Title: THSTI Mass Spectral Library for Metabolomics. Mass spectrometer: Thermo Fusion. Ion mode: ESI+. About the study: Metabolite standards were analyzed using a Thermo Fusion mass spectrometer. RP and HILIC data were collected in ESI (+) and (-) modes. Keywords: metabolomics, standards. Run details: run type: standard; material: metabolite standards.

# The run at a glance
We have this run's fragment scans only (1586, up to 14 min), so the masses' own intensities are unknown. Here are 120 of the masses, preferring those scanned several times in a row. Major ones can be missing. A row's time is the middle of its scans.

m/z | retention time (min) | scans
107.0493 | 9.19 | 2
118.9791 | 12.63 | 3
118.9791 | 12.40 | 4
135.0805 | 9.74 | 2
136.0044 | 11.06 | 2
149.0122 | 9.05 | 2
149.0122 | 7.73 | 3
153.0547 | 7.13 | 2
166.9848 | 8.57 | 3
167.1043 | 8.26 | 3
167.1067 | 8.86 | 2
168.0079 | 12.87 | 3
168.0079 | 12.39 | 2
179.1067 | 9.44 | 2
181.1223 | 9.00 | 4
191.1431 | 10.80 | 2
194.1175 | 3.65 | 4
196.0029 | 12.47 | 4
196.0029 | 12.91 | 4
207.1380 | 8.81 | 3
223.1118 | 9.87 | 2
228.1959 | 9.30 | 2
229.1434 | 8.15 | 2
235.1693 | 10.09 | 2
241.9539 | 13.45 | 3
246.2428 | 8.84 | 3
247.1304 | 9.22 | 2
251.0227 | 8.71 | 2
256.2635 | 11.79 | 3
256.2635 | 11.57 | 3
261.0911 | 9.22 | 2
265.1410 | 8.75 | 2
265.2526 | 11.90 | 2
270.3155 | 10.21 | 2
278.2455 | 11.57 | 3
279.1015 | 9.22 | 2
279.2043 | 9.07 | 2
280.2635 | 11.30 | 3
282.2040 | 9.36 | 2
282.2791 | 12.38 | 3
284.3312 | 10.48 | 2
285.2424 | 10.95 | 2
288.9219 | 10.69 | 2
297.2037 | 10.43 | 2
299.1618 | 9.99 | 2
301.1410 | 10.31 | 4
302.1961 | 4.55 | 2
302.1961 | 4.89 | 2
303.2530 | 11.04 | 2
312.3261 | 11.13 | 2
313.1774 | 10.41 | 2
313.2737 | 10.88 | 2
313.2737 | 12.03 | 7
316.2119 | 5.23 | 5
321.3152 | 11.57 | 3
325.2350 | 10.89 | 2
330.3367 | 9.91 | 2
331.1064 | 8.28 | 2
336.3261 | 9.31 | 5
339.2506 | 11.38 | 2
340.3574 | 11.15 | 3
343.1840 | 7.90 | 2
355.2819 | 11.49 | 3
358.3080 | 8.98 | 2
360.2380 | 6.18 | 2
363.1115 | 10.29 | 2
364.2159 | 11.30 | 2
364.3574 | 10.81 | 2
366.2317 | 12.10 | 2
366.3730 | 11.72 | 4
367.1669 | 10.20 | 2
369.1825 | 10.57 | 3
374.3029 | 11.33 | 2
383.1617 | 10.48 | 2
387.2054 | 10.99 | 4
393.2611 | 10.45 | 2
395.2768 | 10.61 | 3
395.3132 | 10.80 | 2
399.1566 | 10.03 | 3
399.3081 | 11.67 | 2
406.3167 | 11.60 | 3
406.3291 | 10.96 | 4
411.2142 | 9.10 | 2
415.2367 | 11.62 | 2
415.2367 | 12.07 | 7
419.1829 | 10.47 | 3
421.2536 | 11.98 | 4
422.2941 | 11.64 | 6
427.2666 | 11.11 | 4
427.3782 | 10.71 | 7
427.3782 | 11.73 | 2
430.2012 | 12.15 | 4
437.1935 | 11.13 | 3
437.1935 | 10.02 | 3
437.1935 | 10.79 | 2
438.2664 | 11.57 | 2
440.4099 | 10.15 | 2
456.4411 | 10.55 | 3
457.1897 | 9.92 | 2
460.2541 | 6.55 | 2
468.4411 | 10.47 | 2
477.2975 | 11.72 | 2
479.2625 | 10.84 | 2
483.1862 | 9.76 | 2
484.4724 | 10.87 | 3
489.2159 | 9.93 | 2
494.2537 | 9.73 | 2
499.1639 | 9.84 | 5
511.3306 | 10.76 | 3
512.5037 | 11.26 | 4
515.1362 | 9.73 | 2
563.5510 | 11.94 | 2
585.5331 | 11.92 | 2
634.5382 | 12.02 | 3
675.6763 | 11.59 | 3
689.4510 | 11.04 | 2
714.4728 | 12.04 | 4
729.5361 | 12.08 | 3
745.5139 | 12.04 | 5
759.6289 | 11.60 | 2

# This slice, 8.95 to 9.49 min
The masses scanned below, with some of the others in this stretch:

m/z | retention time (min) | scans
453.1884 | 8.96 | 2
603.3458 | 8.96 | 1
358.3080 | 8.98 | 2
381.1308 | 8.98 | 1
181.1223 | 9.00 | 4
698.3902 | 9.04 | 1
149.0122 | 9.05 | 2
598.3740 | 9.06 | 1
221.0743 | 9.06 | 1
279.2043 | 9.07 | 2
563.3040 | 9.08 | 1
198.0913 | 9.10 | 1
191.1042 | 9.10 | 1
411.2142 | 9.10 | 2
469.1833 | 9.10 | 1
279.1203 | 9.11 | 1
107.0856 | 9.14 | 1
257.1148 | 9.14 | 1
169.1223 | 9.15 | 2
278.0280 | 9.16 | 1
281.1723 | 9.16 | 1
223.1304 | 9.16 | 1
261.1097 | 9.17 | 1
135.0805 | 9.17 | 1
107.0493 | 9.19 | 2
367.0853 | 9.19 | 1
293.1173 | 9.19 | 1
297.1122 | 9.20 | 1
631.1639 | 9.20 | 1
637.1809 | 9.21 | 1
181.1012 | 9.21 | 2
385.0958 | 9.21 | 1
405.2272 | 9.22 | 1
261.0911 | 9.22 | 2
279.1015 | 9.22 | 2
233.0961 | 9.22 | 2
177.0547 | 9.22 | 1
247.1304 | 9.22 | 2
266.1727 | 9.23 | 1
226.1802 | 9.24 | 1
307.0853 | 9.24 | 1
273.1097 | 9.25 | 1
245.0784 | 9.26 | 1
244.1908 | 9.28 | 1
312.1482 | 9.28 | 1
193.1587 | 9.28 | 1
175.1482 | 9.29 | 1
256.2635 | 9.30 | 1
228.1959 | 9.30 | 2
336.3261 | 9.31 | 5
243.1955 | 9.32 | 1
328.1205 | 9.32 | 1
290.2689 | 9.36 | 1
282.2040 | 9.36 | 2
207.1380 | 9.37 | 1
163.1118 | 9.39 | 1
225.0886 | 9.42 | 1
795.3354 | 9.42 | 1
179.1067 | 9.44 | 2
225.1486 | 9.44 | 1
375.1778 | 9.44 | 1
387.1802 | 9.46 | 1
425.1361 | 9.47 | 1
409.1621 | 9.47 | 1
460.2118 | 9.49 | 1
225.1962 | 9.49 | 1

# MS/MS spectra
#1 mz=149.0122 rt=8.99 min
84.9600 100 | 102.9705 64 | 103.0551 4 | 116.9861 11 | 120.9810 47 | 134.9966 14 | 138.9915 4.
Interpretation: Likely inorganic or metal-containing ion.

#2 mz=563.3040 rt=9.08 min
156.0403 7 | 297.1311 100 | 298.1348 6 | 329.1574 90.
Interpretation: Formula: undetermined. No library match.

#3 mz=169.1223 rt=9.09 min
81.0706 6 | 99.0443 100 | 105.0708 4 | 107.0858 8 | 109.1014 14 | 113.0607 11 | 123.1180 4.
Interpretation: C10H17O2+; most likely C10H16O2 as [M+H]+. No structure assigned.
Annotated peaks: 123.1180 C9H15+ (CH2O2 lost); 113.0607 C6H9O2+ (C4H8 lost); 109.1014 C8H13+ (C2H4O2 lost); 107.0858 C8H11+ (C2H6O2 lost); 105.0708 C8H9+; 99.0443 C5H7O2+ (C5H10 lost); 81.0706 C6H9+ (C4H8O2 lost)
Candidates for C10H16O2 [M+H]+, with the chance of each: 2-hydroxy-3-(2-methylbutyl)cyclopent-2-en-1-one, CCC(C)CC1=C(O)C(=O)CC1, p=7%; 6-ethyl-2-propan-2-yl-2,3-dihydropyran-4-one, CCC1=CC(=O)CC(C(C)C)O1, p=5%; other, p=88%

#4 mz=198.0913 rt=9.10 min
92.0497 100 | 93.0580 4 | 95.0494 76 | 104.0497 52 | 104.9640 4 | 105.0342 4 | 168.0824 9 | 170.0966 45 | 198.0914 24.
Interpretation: Composition C13H12NO+; not identified further.
Annotated peaks: 198.0914 precursor; 170.0966 C12H12N+ (CO lost); 105.0342 C7H5O+ (C6H7N lost); 104.0497 C7H6N+ (C6H6O lost); 95.0494 C6H7O+; 92.0497 C6H6N+

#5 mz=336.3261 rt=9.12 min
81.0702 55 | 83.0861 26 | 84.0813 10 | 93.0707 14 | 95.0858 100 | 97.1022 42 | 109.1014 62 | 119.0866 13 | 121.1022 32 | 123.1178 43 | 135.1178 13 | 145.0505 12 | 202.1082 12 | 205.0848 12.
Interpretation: Tentatively the lipid FA 22:2 amide (C22H41NO, [M+H]+).
Annotated peaks: 135.1178 C10H15+; 123.1178 C9H15+; 121.1022 C9H13+; 119.0866 C9H11+; 109.1014 C8H13+; 97.1022 C7H13+; 95.0858 C7H11+; 93.0707 C7H9+; 84.0813 C5H10N+; 83.0861 C6H11+; 81.0702 C6H9+

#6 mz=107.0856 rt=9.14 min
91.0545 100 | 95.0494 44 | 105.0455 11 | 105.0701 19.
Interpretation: Composition C8H11+; not identified further.
Annotated peaks: 91.0545 C7H7+ (CH4 lost)
Candidates, with the chance of each: O-Xylene, Cc1ccccc1C as [M+H]+, p=22%; 5,6-dimethylcyclohexa-2,4-dien-1-ol, CC1=CC=CC(O)C1C as [M+H-H2O]+, p=8%; Cc1cccc(C)c1 as [M+H]+, p=6%; 2,5-dimethylcyclohexa-2,4-dien-1-ol, CC1=CC=C(C)C(O)C1 as [M+H-H2O]+, p=6%; P-Xylene, Cc1ccc(C)cc1 as [M+H]+, p=4%; other, p=54%

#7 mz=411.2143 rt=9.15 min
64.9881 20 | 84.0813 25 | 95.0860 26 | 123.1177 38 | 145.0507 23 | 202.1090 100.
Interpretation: By mass alone: 145.0507 C7H5N4+, 95.0860 C7H11+, 84.0813 C5H10N+. Possible markers: 84.0813 (lysine or pipecolate immonium). Formula: undetermined. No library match.

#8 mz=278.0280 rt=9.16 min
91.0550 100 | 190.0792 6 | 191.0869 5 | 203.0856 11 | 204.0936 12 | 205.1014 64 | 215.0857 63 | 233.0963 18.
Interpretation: Composition C11H13NNaO2S2+; not identified further. This ion alone may not settle the call. Much of the strong signal is not assigned to this ion.

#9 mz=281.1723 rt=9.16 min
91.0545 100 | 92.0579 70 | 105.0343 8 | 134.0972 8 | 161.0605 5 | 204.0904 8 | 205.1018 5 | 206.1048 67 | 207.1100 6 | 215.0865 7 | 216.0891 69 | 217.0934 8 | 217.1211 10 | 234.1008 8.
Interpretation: Formula: undetermined. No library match.

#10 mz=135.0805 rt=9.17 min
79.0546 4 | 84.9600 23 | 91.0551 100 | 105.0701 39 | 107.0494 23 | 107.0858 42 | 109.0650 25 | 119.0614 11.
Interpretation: Composition C9H11O+; not identified further.
Annotated peaks: 109.0650 C7H9O+ (C2H2 lost); 107.0858 C8H11+ (CO lost); 107.0494 C7H7O+ (C2H4 lost); 105.0701 C8H9+ (CH2O lost); 91.0551 C7H7+ (C2H4O lost); 79.0546 C6H7+ (C3H4O lost)

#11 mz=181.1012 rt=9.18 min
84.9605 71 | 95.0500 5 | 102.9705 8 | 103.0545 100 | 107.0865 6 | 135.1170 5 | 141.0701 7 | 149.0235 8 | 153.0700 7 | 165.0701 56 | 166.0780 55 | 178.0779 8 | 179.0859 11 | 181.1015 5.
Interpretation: Tentative composition C14H13+.
Annotated peaks: 181.1015 precursor; 166.0780 C13H10+•; 165.0701 C13H9+ (CH4 lost); 153.0700 C12H9+ (C2H4 lost); 141.0701 C11H9+ (C3H4 lost); 103.0545 C8H7+ (C6H6 lost)

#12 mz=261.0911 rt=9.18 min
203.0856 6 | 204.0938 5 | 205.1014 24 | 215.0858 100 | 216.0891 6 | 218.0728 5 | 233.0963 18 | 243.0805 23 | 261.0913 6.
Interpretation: Composition C18H13O2+; not identified further.
Annotated peaks: 261.0913 precursor; 243.0805 C18H11O+ (H2O lost); 233.0963 C17H13O+ (CO lost); 215.0858 C17H11+ (CH2O2 lost); 205.1014 C16H13+ (C2O2 lost); 203.0856 C16H11+ (C2H2O2 lost)

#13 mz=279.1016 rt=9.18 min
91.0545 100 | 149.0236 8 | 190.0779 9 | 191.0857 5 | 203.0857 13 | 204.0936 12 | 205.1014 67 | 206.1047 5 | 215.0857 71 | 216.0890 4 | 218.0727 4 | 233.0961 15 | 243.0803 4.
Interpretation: Composition C18H15O3+; not identified further.
Annotated peaks: 243.0803 C18H11O+ (2 H2O lost); 233.0961 C17H13O+ (CH2O2 lost); 215.0857 C17H11+ (CH2O2 + H2O lost); 205.1014 C16H13+ (C2H2O3 lost); 204.0936 C16H12+•; 203.0857 C16H11+ (C2H4O3 lost); 191.0857 C15H11+ (C3H4O3 lost); 149.0236 C8H5O3+; 91.0545 C7H7+

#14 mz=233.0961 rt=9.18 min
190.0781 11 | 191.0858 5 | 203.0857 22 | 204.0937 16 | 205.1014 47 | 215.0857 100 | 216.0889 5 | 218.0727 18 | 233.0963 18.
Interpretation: Composition C17H13O+; not identified further.
Annotated peaks: 233.0963 precursor; 218.0727 C16H10O+•; 215.0857 C17H11+ (H2O lost); 205.1014 C16H13+ (CO lost); 204.0937 C16H12+•; 203.0857 C16H11+ (CH2O lost); 191.0858 C15H11+ (C2H2O lost); 190.0781 C15H10+•

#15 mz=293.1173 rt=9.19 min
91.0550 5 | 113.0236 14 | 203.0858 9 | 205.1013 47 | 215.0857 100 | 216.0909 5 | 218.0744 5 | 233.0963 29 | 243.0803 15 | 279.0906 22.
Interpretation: C19H17O3+; most likely C19H16O3 as [M+H]+. No structure assigned.
Annotated peaks: 243.0803 C18H11O+; 233.0963 C17H13O+ (C2H4O2 lost); 215.0857 C17H11+ (C2H6O3 lost); 205.1013 C16H13+ (C3H4O3 lost); 203.0858 C16H11+ (C3H6O3 lost); 113.0236 C5H5O3+; 91.0550 C7H7+
Candidates, with the chance of each: COC(=O)C1(C)CC12c1ccccc1C(=O)c1ccccc12 as [M+H]+, p=4%; 3-methoxycarbonyl-2,4-diphenylcyclobutane-1-carboxylic acid, COC(=O)C1C(c2ccccc2)C(C(=O)O)C1c1ccccc1 as [M+H-H2O]+, p=3%; 4-methoxy-2,5-diphenylbenzene-1,3-diol, COc1c(-c2ccccc2)cc(O)c(-c2ccccc2)c1O as [M+H]+, p=3%; other, p=90%

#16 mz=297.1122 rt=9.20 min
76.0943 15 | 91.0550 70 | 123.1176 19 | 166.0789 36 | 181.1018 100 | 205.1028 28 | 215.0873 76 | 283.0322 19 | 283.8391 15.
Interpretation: Tentative composition C18H17O4+.
Annotated peaks: 181.1018 C14H13+; 166.0789 C13H10+•; 91.0550 C7H7+

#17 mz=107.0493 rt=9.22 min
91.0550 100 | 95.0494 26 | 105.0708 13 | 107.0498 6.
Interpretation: Composition C7H7O+; not identified further.

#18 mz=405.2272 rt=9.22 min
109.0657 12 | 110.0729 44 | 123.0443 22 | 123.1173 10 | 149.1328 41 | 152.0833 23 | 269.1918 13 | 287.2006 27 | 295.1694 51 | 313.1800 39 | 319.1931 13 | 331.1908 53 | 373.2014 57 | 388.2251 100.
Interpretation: C23H33O6+; most likely C23H32O6 as [M+H]+. No structure assigned.
Annotated peaks: 388.2251 C23H32O5+•; 373.2014 C22H29O5+ (CH4O lost); 331.1908 C20H27O4+ (C3H6O2 lost); 313.1800 C20H25O3+ (C3H8O3 lost); 295.1694 C20H23O2+; 287.2006 C19H27O2+; 152.0833 C9H12O2+•; 149.1328 C11H17+; 123.1173 C9H15+; 123.0443 C7H7O2+; 109.0657 C7H9O+

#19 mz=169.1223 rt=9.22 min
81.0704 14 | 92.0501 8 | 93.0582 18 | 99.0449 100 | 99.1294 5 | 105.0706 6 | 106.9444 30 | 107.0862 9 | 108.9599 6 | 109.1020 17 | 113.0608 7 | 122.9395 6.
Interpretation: C10H17O2+; most likely C10H16O2 as [M+H]+. No structure assigned.
Annotated peaks: 113.0608 C6H9O2+ (C4H8 lost); 109.1020 C8H13+ (C2H4O2 lost); 107.0862 C8H11+ (C2H6O2 lost); 105.0706 C8H9+; 99.0449 C5H7O2+ (C5H10 lost); 81.0704 C6H9+ (C4H8O2 lost)
Candidates for C10H16O2 [M+H]+, with the chance of each: 2-hydroxy-3-(2-methylbutyl)cyclopent-2-en-1-one, CCC(C)CC1=C(O)C(=O)CC1, p=7%; 6-ethyl-2-propan-2-yl-2,3-dihydropyran-4-one, CCC1=CC(=O)CC(C(C)C)O1, p=5%; other, p=88%

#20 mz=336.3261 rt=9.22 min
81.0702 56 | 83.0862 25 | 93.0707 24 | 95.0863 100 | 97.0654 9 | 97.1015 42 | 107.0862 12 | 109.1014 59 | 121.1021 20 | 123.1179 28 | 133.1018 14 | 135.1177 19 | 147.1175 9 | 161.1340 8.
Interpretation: Composition C22H42NO+; not identified further.
Annotated peaks: 147.1175 C11H15+; 135.1177 C10H15+; 133.1018 C10H13+; 123.1179 C9H15+; 121.1021 C9H13+; 109.1014 C8H13+; 107.0862 C8H11+; 97.1015 C7H13+; 97.0654 C6H9O+; 95.0863 C7H11+; 93.0707 C7H9+; 83.0862 C6H11+; 81.0702 C6H9+

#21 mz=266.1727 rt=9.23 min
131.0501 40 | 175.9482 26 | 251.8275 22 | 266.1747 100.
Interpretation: Composition C13H25NNaO3+; not identified further. This ion alone may not settle the call.

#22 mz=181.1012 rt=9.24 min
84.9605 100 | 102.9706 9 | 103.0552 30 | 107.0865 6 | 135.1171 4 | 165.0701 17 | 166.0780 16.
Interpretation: Tentative composition C14H13+. Much of the strong signal is not assigned to this ion.

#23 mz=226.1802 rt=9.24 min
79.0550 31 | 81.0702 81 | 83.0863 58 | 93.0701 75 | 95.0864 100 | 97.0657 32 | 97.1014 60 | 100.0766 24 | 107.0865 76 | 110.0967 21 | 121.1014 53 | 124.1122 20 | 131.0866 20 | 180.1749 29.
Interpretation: Composition C13H24NO2+; not identified further.
Annotated peaks: 180.1749 C12H22N+ (CH2O2 lost); 131.0866 C10H11+; 124.1122 C8H14N+; 121.1014 C9H13+; 110.0967 C7H12N+; 107.0865 C8H11+; 100.0766 C5H10NO+; 97.1014 C7H13+; 97.0657 C6H9O+; 95.0864 C7H11+; 93.0701 C7H9+; 83.0863 C6H11+; 81.0702 C6H9+; 79.0550 C6H7+

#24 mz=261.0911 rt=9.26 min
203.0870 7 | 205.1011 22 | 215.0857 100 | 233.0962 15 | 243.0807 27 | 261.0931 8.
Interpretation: C18H13O2+; most likely C18H12O2 as [M+H]+. No structure assigned.
Annotated peaks: 261.0931 precursor; 243.0807 C18H11O+ (H2O lost); 233.0962 C17H13O+ (CO lost); 215.0857 C17H11+ (CH2O2 lost); 205.1011 C16H13+ (C2O2 lost)

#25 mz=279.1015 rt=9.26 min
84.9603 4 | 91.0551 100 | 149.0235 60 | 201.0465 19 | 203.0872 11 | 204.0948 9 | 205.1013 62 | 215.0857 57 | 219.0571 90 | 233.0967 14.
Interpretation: Neutral losses: CH2O2 to 233.0967, CH2O2 + H2O to 215.0857, C2H2O3 to 205.1013. Formula: undetermined. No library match.

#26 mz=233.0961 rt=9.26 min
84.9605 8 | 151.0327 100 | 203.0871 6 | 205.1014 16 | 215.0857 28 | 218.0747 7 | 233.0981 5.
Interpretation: Composition C17H13O+; not identified further. This scan alone may not settle the call. Much of the strong signal is not assigned to this ion.

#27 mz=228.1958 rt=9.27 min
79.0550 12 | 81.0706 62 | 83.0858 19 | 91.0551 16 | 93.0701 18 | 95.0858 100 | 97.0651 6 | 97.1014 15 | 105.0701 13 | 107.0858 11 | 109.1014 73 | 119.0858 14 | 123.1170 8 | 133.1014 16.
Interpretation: Composition C13H26NO2+; not identified further.
Annotated peaks: 133.1014 C10H13+; 123.1170 C9H15+; 119.0858 C9H11+; 109.1014 C8H13+; 107.0858 C8H11+; 105.0701 C8H9+; 97.1014 C7H13+; 97.0651 C6H9O+; 95.0858 C7H11+; 93.0701 C7H9+; 91.0551 C7H7+; 83.0858 C6H11+; 81.0706 C6H9+; 79.0550 C6H7+

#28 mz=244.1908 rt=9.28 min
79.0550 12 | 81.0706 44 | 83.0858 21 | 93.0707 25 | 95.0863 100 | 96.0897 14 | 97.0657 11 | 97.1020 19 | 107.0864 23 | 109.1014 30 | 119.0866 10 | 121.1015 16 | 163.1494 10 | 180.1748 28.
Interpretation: C13H26NO3+; most likely C13H25NO3 as [M+H]+. No structure assigned. Class: Fatty Acyls.
Annotated peaks: 180.1748 C12H22N+ (CH2O2 + H2O lost); 163.1494 C12H19+; 121.1015 C9H13+; 119.0866 C9H11+; 109.1014 C8H13+; 107.0864 C8H11+; 97.1020 C7H13+; 97.0657 C6H9O+; 95.0863 C7H11+; 93.0707 C7H9+; 83.0858 C6H11+; 81.0706 C6H9+; 79.0550 C6H7+
Candidates for C13H25NO3 [M+H]+, with the chance of each: 13-amino-13-oxotridecanoic acid, NC(=O)CCCCCCCCCCCC(=O)O (in silico), p=13%; other, p=87%

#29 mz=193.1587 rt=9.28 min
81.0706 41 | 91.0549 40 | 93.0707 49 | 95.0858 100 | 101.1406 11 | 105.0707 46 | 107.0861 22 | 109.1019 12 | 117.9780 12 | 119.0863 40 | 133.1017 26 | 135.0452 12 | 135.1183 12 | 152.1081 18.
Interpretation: C13H21O+; most likely C13H20O as [M+H]+. No structure assigned.
Annotated peaks: 133.1017 C10H13+ (C3H8O lost); 119.0863 C9H11+ (C4H10O lost); 109.1019 C8H13+ (C5H8O lost); 107.0861 C8H11+ (C5H10O lost); 105.0707 C8H9+ (C5H12O lost); 95.0858 C7H11+ (C6H10O lost); 93.0707 C7H9+; 91.0549 C7H7+; 81.0706 C6H9+
Candidates for C13H20O [M+H]+, with the chance of each: Ionone, CC(=O)C=CC1C(C)=CCCC1(C)C, p=31%; trideca-3,5,7-trien-2-one, CCCCCC=CC=CC=CC(C)=O, p=4%; 11-methyldodeca-3,5,7-trien-2-one, CC(=O)C=CC=CC=CCCC(C)C, p=4%; other, p=61%

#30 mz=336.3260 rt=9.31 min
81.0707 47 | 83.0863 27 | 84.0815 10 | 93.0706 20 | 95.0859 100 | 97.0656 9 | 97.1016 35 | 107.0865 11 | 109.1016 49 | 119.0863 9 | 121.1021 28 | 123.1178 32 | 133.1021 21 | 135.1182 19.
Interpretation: Tentatively the lipid FA 22:2 amide (C22H41NO, [M+H]+).
Annotated peaks: 133.1021 C10H13+; 123.1178 C9H15+; 121.1021 C9H13+; 119.0863 C9H11+; 109.1016 C8H13+; 107.0865 C8H11+; 97.1016 C7H13+; 97.0656 C6H9O+; 95.0859 C7H11+; 93.0706 C7H9+; 84.0815 C5H10N+; 83.0863 C6H11+; 81.0707 C6H9+

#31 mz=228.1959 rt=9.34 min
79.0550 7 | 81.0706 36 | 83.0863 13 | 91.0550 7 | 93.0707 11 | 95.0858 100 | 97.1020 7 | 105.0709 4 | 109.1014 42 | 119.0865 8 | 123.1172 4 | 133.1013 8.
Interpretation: Composition C13H26NO2+; not identified further.
Annotated peaks: 133.1013 C10H13+; 123.1172 C9H15+; 119.0865 C9H11+; 109.1014 C8H13+; 105.0709 C8H9+; 97.1020 C7H13+; 95.0858 C7H11+; 93.0707 C7H9+; 91.0550 C7H7+; 83.0863 C6H11+; 81.0706 C6H9+; 79.0550 C6H7+

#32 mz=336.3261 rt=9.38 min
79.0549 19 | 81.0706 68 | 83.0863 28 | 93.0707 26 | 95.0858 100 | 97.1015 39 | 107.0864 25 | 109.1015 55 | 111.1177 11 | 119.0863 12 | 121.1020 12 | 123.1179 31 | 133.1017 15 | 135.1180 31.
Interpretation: Composition C22H42NO+; not identified further.
Annotated peaks: 135.1180 C10H15+; 133.1017 C10H13+; 123.1179 C9H15+; 121.1020 C9H13+; 119.0863 C9H11+; 111.1177 C8H15+; 109.1015 C8H13+; 107.0864 C8H11+; 97.1015 C7H13+; 95.0858 C7H11+; 93.0707 C7H9+; 83.0863 C6H11+; 81.0706 C6H9+; 79.0549 C6H7+

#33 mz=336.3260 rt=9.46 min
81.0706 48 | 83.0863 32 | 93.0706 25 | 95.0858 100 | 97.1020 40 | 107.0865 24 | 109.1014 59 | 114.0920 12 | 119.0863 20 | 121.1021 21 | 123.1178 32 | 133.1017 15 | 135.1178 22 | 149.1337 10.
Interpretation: Tentatively the lipid FA 22:2 amide (C22H41NO, [M+H]+).
Annotated peaks: 149.1337 C11H17+; 135.1178 C10H15+; 133.1017 C10H13+; 123.1178 C9H15+; 121.1021 C9H13+; 119.0863 C9H11+; 114.0920 C6H12NO+; 109.1014 C8H13+; 107.0865 C8H11+; 97.1020 C7H13+; 95.0858 C7H11+; 93.0706 C7H9+; 83.0863 C6H11+; 81.0706 C6H9+

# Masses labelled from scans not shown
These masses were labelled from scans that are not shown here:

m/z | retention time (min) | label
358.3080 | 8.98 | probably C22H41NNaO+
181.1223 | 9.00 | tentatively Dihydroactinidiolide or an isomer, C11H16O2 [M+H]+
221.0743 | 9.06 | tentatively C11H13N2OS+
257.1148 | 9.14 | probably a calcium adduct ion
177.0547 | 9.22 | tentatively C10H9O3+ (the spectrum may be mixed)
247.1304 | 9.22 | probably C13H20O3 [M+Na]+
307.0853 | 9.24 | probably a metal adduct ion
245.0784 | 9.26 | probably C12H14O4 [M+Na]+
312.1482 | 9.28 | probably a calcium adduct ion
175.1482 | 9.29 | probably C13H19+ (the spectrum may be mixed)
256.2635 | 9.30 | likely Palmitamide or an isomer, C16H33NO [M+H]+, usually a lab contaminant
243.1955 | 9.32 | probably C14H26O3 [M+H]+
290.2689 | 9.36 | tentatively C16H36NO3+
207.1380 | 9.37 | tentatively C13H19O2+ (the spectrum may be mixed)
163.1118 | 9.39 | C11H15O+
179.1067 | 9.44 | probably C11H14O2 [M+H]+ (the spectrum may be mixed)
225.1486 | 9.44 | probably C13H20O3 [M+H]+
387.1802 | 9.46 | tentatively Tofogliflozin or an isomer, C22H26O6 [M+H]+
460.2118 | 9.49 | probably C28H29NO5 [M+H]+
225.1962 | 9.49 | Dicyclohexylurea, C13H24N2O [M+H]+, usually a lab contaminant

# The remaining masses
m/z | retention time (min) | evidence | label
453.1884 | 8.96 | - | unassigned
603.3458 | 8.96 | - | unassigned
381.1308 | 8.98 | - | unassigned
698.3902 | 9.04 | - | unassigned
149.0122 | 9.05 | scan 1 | probably an inorganic or metal-containing ion
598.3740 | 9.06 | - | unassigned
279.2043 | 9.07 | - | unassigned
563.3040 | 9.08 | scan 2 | unassigned
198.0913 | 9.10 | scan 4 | C13H12NO+
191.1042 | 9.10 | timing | probably [M+Na]+ of the molecule that gives 169.1223 (C10H16O2)
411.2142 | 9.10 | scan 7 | unassigned
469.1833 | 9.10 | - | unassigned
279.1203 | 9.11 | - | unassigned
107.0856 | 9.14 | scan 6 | C8H11+
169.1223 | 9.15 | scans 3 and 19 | probably C10H16O2 [M+H]+
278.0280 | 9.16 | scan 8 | probably C11H13NNaO2S2+ (the spectrum may be mixed)
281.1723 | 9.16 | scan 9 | unassigned
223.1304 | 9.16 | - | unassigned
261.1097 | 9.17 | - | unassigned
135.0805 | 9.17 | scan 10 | C9H11O+
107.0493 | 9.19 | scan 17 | probably C7H7O+
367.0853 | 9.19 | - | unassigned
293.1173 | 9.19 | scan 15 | probably C19H16O3 [M+H]+
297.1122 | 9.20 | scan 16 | tentatively C18H17O4+
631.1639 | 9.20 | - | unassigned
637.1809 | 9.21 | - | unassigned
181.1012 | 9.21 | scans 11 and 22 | tentatively C14H13+
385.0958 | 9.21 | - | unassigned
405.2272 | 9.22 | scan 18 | probably C23H32O6 [M+H]+
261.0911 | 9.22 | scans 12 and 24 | probably C18H12O2 [M+H]+
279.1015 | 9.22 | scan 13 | C18H15O3+
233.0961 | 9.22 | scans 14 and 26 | C17H13O+
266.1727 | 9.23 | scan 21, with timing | probably [M+Na]+ of the molecule that gives 244.1908 (C13H25NO3)
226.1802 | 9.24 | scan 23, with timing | probably [M+H-H2O]+ of the molecule that gives 244.1908 (C13H25NO3)
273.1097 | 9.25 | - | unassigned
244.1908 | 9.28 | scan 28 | probably C13H25NO3 [M+H]+
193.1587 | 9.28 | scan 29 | probably C13H20O [M+H]+
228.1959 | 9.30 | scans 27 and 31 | C13H26NO2+
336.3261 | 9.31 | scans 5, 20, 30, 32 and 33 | tentatively FA 22:2 amide, C22H41NO [M+H]+, usually a lab contaminant
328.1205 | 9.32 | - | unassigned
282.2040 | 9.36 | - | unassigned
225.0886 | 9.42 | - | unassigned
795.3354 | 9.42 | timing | probably [2M+Na]+ of the molecule that gives 387.1802 (tentatively Tofogliflozin or an isomer)
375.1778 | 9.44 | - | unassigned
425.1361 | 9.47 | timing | probably [M+K]+ of the molecule that gives 387.1802 (tentatively Tofogliflozin or an isomer)
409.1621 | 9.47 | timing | probably [M+Na]+ of the molecule that gives 387.1802 (tentatively Tofogliflozin or an isomer)

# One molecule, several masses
- At 9.15 min, 2 masses probably come from one molecule, C10H16O2: 169.1223 [M+H]+ and 191.1042 [M+Na]+.
- At 9.28 min, 3 masses probably come from one molecule, C13H25NO3: 244.1908 [M+H]+, 266.1727 [M+Na]+ and 226.1802 [M+H-H2O]+.
- At 9.46 min, 4 masses probably come from one molecule, tentatively Tofogliflozin or an isomer (C22H26O6): 387.1802 [M+H]+, 409.1621 [M+Na]+, 425.1361 [M+K]+ and 795.3354 [2M+Na]+.